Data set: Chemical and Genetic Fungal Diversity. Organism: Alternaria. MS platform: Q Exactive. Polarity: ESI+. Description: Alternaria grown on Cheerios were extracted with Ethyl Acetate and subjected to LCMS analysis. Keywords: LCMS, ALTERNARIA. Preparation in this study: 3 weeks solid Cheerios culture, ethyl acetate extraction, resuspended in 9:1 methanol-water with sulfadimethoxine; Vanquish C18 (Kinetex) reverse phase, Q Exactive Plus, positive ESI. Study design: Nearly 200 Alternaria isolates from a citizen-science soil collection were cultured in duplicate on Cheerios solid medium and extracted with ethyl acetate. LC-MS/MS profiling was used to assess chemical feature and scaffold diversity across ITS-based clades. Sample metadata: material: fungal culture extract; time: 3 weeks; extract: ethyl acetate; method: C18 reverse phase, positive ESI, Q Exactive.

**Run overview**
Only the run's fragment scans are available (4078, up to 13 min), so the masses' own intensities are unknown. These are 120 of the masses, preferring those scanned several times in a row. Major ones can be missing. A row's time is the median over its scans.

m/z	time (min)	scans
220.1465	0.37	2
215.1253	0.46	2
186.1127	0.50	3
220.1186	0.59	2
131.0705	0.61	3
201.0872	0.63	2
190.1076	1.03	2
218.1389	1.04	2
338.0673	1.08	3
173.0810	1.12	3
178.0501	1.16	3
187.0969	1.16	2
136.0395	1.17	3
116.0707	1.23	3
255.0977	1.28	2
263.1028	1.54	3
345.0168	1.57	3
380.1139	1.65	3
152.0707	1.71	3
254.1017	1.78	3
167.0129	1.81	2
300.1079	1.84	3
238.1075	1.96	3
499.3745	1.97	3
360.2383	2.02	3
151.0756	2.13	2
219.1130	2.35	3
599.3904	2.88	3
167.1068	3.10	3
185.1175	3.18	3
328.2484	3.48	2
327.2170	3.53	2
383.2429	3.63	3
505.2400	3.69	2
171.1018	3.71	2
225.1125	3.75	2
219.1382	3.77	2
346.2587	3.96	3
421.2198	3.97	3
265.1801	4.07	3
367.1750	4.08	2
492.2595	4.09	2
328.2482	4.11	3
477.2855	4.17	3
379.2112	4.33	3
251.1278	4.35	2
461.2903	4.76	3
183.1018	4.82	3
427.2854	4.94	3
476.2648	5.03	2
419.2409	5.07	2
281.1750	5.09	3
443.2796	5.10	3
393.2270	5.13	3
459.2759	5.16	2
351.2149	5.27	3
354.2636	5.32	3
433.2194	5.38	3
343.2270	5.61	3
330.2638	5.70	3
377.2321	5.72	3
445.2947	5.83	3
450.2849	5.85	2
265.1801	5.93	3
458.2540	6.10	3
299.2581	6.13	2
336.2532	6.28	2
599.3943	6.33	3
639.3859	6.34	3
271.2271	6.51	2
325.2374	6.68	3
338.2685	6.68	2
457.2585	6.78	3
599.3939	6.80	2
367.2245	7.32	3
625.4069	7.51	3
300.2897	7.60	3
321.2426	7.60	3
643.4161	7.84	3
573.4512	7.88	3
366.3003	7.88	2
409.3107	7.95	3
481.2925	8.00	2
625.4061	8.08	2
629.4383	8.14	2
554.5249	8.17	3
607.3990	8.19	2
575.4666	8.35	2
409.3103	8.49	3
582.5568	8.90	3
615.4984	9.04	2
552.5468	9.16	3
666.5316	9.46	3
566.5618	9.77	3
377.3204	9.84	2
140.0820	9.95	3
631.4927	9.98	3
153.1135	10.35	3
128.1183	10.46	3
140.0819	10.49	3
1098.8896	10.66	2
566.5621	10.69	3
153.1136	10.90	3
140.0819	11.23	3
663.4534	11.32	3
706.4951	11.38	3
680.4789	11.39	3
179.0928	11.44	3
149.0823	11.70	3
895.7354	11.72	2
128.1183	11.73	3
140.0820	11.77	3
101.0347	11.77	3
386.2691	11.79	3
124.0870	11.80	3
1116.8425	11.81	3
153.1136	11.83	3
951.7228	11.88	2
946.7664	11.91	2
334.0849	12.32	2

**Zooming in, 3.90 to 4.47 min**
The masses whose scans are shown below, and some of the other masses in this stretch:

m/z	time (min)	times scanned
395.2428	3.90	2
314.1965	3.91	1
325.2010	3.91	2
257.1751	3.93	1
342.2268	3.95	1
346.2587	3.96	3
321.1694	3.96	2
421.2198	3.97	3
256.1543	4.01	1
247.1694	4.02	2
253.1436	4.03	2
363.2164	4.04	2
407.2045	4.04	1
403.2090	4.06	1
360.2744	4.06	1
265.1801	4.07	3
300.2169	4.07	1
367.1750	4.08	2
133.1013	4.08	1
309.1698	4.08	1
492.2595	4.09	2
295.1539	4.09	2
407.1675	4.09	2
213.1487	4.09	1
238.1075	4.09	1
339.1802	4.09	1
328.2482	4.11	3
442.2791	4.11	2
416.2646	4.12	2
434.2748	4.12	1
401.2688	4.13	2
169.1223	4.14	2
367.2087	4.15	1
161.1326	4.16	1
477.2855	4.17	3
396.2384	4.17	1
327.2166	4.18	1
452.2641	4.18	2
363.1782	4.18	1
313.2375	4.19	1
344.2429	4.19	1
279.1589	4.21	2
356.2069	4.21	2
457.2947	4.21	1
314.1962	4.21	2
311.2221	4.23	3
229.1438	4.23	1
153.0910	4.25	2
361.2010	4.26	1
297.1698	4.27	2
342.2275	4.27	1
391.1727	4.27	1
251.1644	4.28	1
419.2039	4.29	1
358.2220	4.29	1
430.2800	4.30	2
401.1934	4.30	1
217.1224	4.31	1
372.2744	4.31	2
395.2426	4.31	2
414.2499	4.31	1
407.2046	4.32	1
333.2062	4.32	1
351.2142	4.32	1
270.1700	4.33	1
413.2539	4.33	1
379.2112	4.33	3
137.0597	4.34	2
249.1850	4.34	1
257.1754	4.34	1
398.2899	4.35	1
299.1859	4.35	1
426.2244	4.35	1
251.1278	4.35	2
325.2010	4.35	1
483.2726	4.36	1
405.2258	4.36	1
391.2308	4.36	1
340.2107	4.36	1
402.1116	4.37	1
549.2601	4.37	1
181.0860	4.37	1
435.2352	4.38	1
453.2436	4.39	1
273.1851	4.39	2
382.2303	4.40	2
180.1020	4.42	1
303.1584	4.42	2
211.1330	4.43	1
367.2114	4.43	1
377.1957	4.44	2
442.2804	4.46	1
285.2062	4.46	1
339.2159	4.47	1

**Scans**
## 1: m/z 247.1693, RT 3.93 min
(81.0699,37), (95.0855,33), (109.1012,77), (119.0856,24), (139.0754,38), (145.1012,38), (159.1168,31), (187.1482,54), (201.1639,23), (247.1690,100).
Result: Composition C16H23O2+; not identified further.

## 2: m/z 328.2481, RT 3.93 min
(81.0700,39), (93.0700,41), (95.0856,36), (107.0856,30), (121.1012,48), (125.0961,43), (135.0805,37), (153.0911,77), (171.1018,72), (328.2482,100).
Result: Composition C18H34NO4+; not identified further.

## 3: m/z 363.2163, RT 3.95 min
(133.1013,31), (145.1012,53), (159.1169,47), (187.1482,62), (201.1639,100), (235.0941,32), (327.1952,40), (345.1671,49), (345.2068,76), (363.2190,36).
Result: Likely formula C21H30O5 ([M+H]+, ion C21H31O5+).

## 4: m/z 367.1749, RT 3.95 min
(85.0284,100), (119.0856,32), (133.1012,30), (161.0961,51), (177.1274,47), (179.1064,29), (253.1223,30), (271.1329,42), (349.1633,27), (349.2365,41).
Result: Composition C19H27O7+; not identified further.

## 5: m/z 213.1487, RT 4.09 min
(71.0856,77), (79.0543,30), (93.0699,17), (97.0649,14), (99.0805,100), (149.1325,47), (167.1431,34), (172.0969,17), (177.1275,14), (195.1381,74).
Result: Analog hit: FA 18:2;O | [M+H]+ | delta -84.0939 | -C6H12. That gives C12H20O3 ([M+H]+). The scaffold is a hypothesis.

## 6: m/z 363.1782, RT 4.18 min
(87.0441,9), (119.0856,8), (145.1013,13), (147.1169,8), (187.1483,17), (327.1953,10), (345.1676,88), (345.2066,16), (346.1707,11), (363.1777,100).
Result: Likely formula C18H28O6 ([M+Na]+, ion C18H28NaO6+).

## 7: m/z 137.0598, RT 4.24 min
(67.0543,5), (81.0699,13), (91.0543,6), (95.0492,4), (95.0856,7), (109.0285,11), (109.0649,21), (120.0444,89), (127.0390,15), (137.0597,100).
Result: Neutral losses: CO to 109.0649, C2H4 to 109.0285. Composition C8H9O2+; not identified further.

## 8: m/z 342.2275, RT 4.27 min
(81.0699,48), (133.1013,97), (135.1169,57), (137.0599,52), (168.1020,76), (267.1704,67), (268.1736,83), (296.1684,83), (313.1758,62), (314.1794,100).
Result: Composition C18H32NO5+; not identified further. This scan alone may not settle the call.

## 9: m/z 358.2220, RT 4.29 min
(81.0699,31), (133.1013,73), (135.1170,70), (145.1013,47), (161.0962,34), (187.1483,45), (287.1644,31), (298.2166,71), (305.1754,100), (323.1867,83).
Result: Tentative composition C18H32NO6+. This scan alone may not settle the call.

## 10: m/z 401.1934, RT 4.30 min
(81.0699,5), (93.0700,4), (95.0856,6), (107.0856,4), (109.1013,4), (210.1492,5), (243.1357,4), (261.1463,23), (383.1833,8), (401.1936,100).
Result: Neutral losses: H2O to 383.1833. By mass alone: 109.1013 C8H13+, 107.0856 C8H11+, 95.0856 C7H11+, 93.0700 C7H9+, 81.0699 C6H9+.

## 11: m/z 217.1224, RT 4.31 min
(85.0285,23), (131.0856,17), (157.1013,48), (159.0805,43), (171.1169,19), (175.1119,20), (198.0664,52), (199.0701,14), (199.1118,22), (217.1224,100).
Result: Neutral losses: H2O to 199.1118, C2H2O to 175.1119, CH2O2 to 171.1169, C2H4O2 to 157.1013. Composition C14H17O2+; not identified further.

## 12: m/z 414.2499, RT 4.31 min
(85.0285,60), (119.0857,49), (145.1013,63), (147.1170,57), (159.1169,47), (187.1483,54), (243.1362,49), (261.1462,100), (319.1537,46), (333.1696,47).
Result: Tentative composition C21H36NO7+. This scan alone may not settle the call.

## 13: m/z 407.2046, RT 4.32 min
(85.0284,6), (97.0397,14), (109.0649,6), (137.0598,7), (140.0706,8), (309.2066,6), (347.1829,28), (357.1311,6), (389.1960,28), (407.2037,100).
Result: Neutral losses: C2H4O2 to 347.1829. By mass alone: 140.0706 C7H10NO2+, 109.0649 C7H9O+, 97.0397 C4H5N2O+, 85.0284 C4H5O2+.

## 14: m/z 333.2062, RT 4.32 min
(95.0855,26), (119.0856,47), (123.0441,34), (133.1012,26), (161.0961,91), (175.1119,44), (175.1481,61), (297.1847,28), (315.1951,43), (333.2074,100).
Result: Composition C20H29O4+; not identified further.

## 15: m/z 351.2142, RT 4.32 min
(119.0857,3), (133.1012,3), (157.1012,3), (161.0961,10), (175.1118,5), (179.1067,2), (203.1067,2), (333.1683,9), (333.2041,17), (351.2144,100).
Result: Neutral losses: H2O to 333.2041. Tentative composition C18H32NaO5+. This scan alone may not settle the call.
Structure candidates for C18H32O5 [M+Na]+, most likely first: CCCCCC1CCCCCC(O)CC(O)C(O)C=CC(=O)O1 0.16; something else 0.84

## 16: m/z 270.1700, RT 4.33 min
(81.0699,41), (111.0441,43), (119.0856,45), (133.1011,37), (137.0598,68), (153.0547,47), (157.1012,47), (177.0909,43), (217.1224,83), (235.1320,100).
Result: Neutral losses: H2O + NH3 to 235.1320. Likely formula C14H20O4 ([M+NH4]+, ion C14H24NO4+).

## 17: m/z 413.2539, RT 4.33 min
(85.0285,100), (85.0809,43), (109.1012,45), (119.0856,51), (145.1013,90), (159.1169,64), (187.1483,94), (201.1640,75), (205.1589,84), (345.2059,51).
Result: Likely formula C22H36O7 ([M+H]+, ion C22H37O7+).

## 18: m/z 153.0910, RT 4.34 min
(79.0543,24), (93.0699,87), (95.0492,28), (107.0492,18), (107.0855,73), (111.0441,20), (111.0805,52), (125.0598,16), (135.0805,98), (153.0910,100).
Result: Composition C9H13O2+; not identified further.

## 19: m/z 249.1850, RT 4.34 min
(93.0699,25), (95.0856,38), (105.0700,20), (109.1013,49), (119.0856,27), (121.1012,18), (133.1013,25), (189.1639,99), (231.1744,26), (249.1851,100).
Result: Composition C16H25O2+; not identified further.

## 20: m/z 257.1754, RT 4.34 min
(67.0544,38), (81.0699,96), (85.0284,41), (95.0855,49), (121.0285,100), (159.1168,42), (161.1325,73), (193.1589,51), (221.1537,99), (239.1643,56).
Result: Neutral losses: H2O to 239.1643, 2 H2O to 221.1537, CH2O2 + H2O to 193.1589. Likely formula C14H24O4 ([M+H]+, ion C14H25O4+).

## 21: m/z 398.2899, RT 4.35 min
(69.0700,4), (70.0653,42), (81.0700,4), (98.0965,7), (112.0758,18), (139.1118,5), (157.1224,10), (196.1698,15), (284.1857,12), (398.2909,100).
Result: Tentative composition C22H40NO5+.

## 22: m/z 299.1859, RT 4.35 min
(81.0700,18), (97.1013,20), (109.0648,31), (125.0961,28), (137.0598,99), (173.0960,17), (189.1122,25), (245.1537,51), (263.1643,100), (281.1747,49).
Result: Composition C16H27O5+; not identified further.

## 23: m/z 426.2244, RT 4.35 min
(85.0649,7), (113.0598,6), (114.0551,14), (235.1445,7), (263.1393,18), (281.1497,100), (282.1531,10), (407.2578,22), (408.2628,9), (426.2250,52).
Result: By mass alone: 114.0551 C5H8NO2+, 113.0598 C6H9O2+, 85.0649 C5H9O+. Ranked ion formulas (unconfirmed): C20H32N3O7+ 0.15.

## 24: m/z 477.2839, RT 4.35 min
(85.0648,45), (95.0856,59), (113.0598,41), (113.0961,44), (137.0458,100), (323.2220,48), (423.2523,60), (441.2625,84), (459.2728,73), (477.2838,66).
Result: Neutral losses: H2O to 459.2728, 2 H2O to 441.2625, 3 H2O to 423.2523. Likely formula C27H40O7 ([M+H]+, ion C27H41O7+). This scan alone may not settle the call.

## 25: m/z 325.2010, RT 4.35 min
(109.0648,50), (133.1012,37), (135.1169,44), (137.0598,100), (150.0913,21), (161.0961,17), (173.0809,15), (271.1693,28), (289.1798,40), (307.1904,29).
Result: Likely formula C18H28O5 ([M+H]+, ion C18H29O5+).

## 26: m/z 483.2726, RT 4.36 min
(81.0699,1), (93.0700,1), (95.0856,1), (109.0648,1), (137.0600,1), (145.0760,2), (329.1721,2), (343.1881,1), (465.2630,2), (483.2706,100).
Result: Neutral losses: H2O to 465.2630. Tentative composition C27H40NaO6+. This ion alone may not settle the call.

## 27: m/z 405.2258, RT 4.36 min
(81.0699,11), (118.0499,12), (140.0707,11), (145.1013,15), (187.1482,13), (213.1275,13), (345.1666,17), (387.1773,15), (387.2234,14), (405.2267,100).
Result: Likely formula C23H32O6 ([M+H]+, ion C23H33O6+). This scan alone may not settle the call.

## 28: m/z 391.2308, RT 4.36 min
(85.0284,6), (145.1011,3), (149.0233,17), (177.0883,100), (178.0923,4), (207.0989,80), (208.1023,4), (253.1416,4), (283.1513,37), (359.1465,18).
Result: [M+H]+ of C15H30N6O6. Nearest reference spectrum Hexa(methoxymethyl)melamine, O(C)CN(COC)c1nc(N(COC)COC)nc(N(COC)COC)n1; the fit is partial, so an isomer is as likely.

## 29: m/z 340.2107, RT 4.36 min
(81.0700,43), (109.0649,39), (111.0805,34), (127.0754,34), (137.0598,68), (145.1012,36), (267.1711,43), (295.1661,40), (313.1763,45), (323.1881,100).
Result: Tentative composition C18H30NO5+. This scan alone may not settle the call.

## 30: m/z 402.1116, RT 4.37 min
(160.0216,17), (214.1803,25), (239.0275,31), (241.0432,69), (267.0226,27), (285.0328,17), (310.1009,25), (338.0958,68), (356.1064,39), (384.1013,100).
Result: Neutral losses: H2O to 384.1013, CH2O2 to 356.1064, CH2O2 + H2O to 338.0958. Tentative composition C19H20N3O5S+.

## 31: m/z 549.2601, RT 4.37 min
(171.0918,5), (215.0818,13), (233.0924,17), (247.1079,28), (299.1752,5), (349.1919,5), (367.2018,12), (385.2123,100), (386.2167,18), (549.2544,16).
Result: Tentative composition C31H37N2O7+.

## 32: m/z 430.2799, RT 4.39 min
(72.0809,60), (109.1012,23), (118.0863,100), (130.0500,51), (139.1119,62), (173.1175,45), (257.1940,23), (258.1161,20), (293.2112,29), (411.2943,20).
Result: Tentative composition C22H40NO7+. This scan alone may not settle the call.

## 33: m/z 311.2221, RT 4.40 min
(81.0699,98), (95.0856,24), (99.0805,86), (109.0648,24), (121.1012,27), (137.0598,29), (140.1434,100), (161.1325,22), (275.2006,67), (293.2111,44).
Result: Neutral losses: H2O to 293.2111, 2 H2O to 275.2006. Composition C18H31O4+; not identified further.

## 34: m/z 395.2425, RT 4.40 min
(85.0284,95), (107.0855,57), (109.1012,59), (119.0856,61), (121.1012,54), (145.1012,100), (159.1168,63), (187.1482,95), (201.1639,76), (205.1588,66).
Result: Likely formula C22H34O6 ([M+H]+, ion C22H35O6+).
Structure candidates for C22H34O6 [M+H]+, most likely first: Guignardone W, COC1CC(O)C2=C(CC3C(C(C)=CCC(O)C(C)(C)O)CCC3(C)O2)C1=O 0.15; something else 0.85

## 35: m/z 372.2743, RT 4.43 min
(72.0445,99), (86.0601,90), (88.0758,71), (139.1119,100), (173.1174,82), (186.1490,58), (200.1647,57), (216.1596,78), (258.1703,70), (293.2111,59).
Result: Composition C20H38NO5+; not identified further.

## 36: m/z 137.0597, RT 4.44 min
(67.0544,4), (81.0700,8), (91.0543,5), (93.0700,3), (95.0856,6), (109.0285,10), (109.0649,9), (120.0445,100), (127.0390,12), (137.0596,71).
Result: Composition C8H9O2+; not identified further.

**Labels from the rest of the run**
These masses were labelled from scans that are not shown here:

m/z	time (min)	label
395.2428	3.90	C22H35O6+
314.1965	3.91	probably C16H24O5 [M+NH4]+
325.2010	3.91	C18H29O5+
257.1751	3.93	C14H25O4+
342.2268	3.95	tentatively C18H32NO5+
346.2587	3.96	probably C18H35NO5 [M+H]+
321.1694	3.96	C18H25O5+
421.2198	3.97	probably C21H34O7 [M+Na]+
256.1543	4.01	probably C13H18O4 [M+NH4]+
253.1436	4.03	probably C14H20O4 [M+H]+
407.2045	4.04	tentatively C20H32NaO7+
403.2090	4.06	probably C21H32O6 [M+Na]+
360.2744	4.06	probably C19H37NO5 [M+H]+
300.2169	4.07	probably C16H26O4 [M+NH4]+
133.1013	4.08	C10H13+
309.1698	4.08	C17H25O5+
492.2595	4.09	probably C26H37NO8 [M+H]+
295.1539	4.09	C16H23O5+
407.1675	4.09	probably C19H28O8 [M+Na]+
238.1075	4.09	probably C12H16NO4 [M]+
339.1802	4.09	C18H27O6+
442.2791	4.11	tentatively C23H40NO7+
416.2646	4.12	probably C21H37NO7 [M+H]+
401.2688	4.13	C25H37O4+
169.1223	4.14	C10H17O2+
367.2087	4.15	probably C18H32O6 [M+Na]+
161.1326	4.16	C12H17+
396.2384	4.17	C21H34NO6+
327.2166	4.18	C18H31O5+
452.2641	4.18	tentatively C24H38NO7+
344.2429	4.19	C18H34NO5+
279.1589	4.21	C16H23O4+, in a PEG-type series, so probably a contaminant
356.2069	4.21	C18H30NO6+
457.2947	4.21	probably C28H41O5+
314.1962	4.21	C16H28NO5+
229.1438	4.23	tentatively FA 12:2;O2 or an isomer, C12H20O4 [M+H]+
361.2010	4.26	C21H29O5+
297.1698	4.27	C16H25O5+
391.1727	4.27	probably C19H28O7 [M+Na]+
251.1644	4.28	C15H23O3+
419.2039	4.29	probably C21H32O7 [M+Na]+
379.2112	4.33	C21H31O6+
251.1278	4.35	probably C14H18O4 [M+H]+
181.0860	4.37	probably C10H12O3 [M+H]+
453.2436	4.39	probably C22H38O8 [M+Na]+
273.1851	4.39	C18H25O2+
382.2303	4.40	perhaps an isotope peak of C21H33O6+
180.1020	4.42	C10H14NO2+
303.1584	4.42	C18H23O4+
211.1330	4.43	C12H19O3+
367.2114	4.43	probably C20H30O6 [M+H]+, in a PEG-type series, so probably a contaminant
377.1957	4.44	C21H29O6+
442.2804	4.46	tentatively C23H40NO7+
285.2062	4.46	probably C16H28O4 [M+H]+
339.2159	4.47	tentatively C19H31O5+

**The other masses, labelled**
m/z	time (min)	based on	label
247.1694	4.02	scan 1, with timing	probably [M+H-2H2O]+ of the molecule that gives 300.2169 (C16H26O4)
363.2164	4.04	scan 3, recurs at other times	probably C21H30O5 [M+H]+ (perhaps background, or a peak's tail)
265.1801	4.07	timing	probably [M+H-H2O]+ of the molecule that gives 300.2169 (C16H26O4)
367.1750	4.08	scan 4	C19H27O7+
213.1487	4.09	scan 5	probably C12H20O3 [M+H]+
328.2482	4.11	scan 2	C18H34NO4+
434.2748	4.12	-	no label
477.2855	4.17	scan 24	probably C27H40O7 [M+H]+
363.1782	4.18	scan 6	probably C18H28O6 [M+Na]+
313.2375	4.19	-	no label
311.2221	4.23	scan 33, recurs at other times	C18H31O4+ (perhaps background, or a peak's tail)
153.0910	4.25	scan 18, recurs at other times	C9H13O2+ (perhaps background, or a peak's tail)
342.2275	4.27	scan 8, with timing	probably [M+NH4]+ of the molecule that gives 325.2010 (C18H28O5)
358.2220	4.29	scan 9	tentatively C18H32NO6+
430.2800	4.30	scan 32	tentatively C22H40NO7+
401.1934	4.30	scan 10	no label
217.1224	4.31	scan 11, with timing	probably [M+H-2H2O]+ of the molecule that gives 270.1700 (C14H20O4)
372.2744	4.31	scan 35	C20H38NO5+
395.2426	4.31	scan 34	probably C22H34O6 [M+H]+
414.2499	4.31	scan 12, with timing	probably [M+NH4]+ of the molecule that gives 419.2039 (C21H32O7)
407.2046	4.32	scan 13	no label
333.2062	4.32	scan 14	C20H29O4+
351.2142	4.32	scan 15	tentatively C18H32NaO5+
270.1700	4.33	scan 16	probably C14H20O4 [M+NH4]+
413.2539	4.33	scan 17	probably C22H36O7 [M+H]+
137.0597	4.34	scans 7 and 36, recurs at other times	probably C8H9O2+ (perhaps background, or a peak's tail)
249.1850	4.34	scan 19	C16H25O2+
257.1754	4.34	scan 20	probably C14H24O4 [M+H]+
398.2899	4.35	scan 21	tentatively C22H40NO5+
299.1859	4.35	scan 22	C16H27O5+
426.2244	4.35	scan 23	no label
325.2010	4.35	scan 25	probably C18H28O5 [M+H]+
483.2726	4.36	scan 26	tentatively C27H40NaO6+
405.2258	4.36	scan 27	probably C23H32O6 [M+H]+
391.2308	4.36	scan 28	tentatively Hexa(methoxymethyl)melamine or an isomer, C15H30N6O6 [M+H]+, usually a lab contaminant
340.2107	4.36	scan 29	tentatively C18H30NO5+
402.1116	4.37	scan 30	tentatively C19H20N3O5S+
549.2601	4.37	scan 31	tentatively C31H37N2O7+
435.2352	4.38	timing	probably [M+Na]+ of the molecule that gives 413.2539 (C22H36O7)

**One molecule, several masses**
- At 4.07 min, 3 masses probably come from one molecule, C16H26O4: 300.2169 [M+NH4]+, 265.1801 [M+H-H2O]+ and 247.1694 [M+H-2H2O]+.
- At 4.29 min, 2 masses probably come from one molecule, C21H32O7: 419.2039 [M+Na]+ and 414.2499 [M+NH4]+.
- At 4.33 min, 2 masses probably come from one molecule, C14H20O4: 270.1700 [M+NH4]+ and 217.1224 [M+H-2H2O]+.
- At 4.33 min, 2 masses probably come from one molecule, C22H36O7: 413.2539 [M+H]+ and 435.2352 [M+Na]+.
- At 4.35 min, 2 masses probably come from one molecule, C18H28O5: 325.2010 [M+H]+ and 342.2275 [M+NH4]+.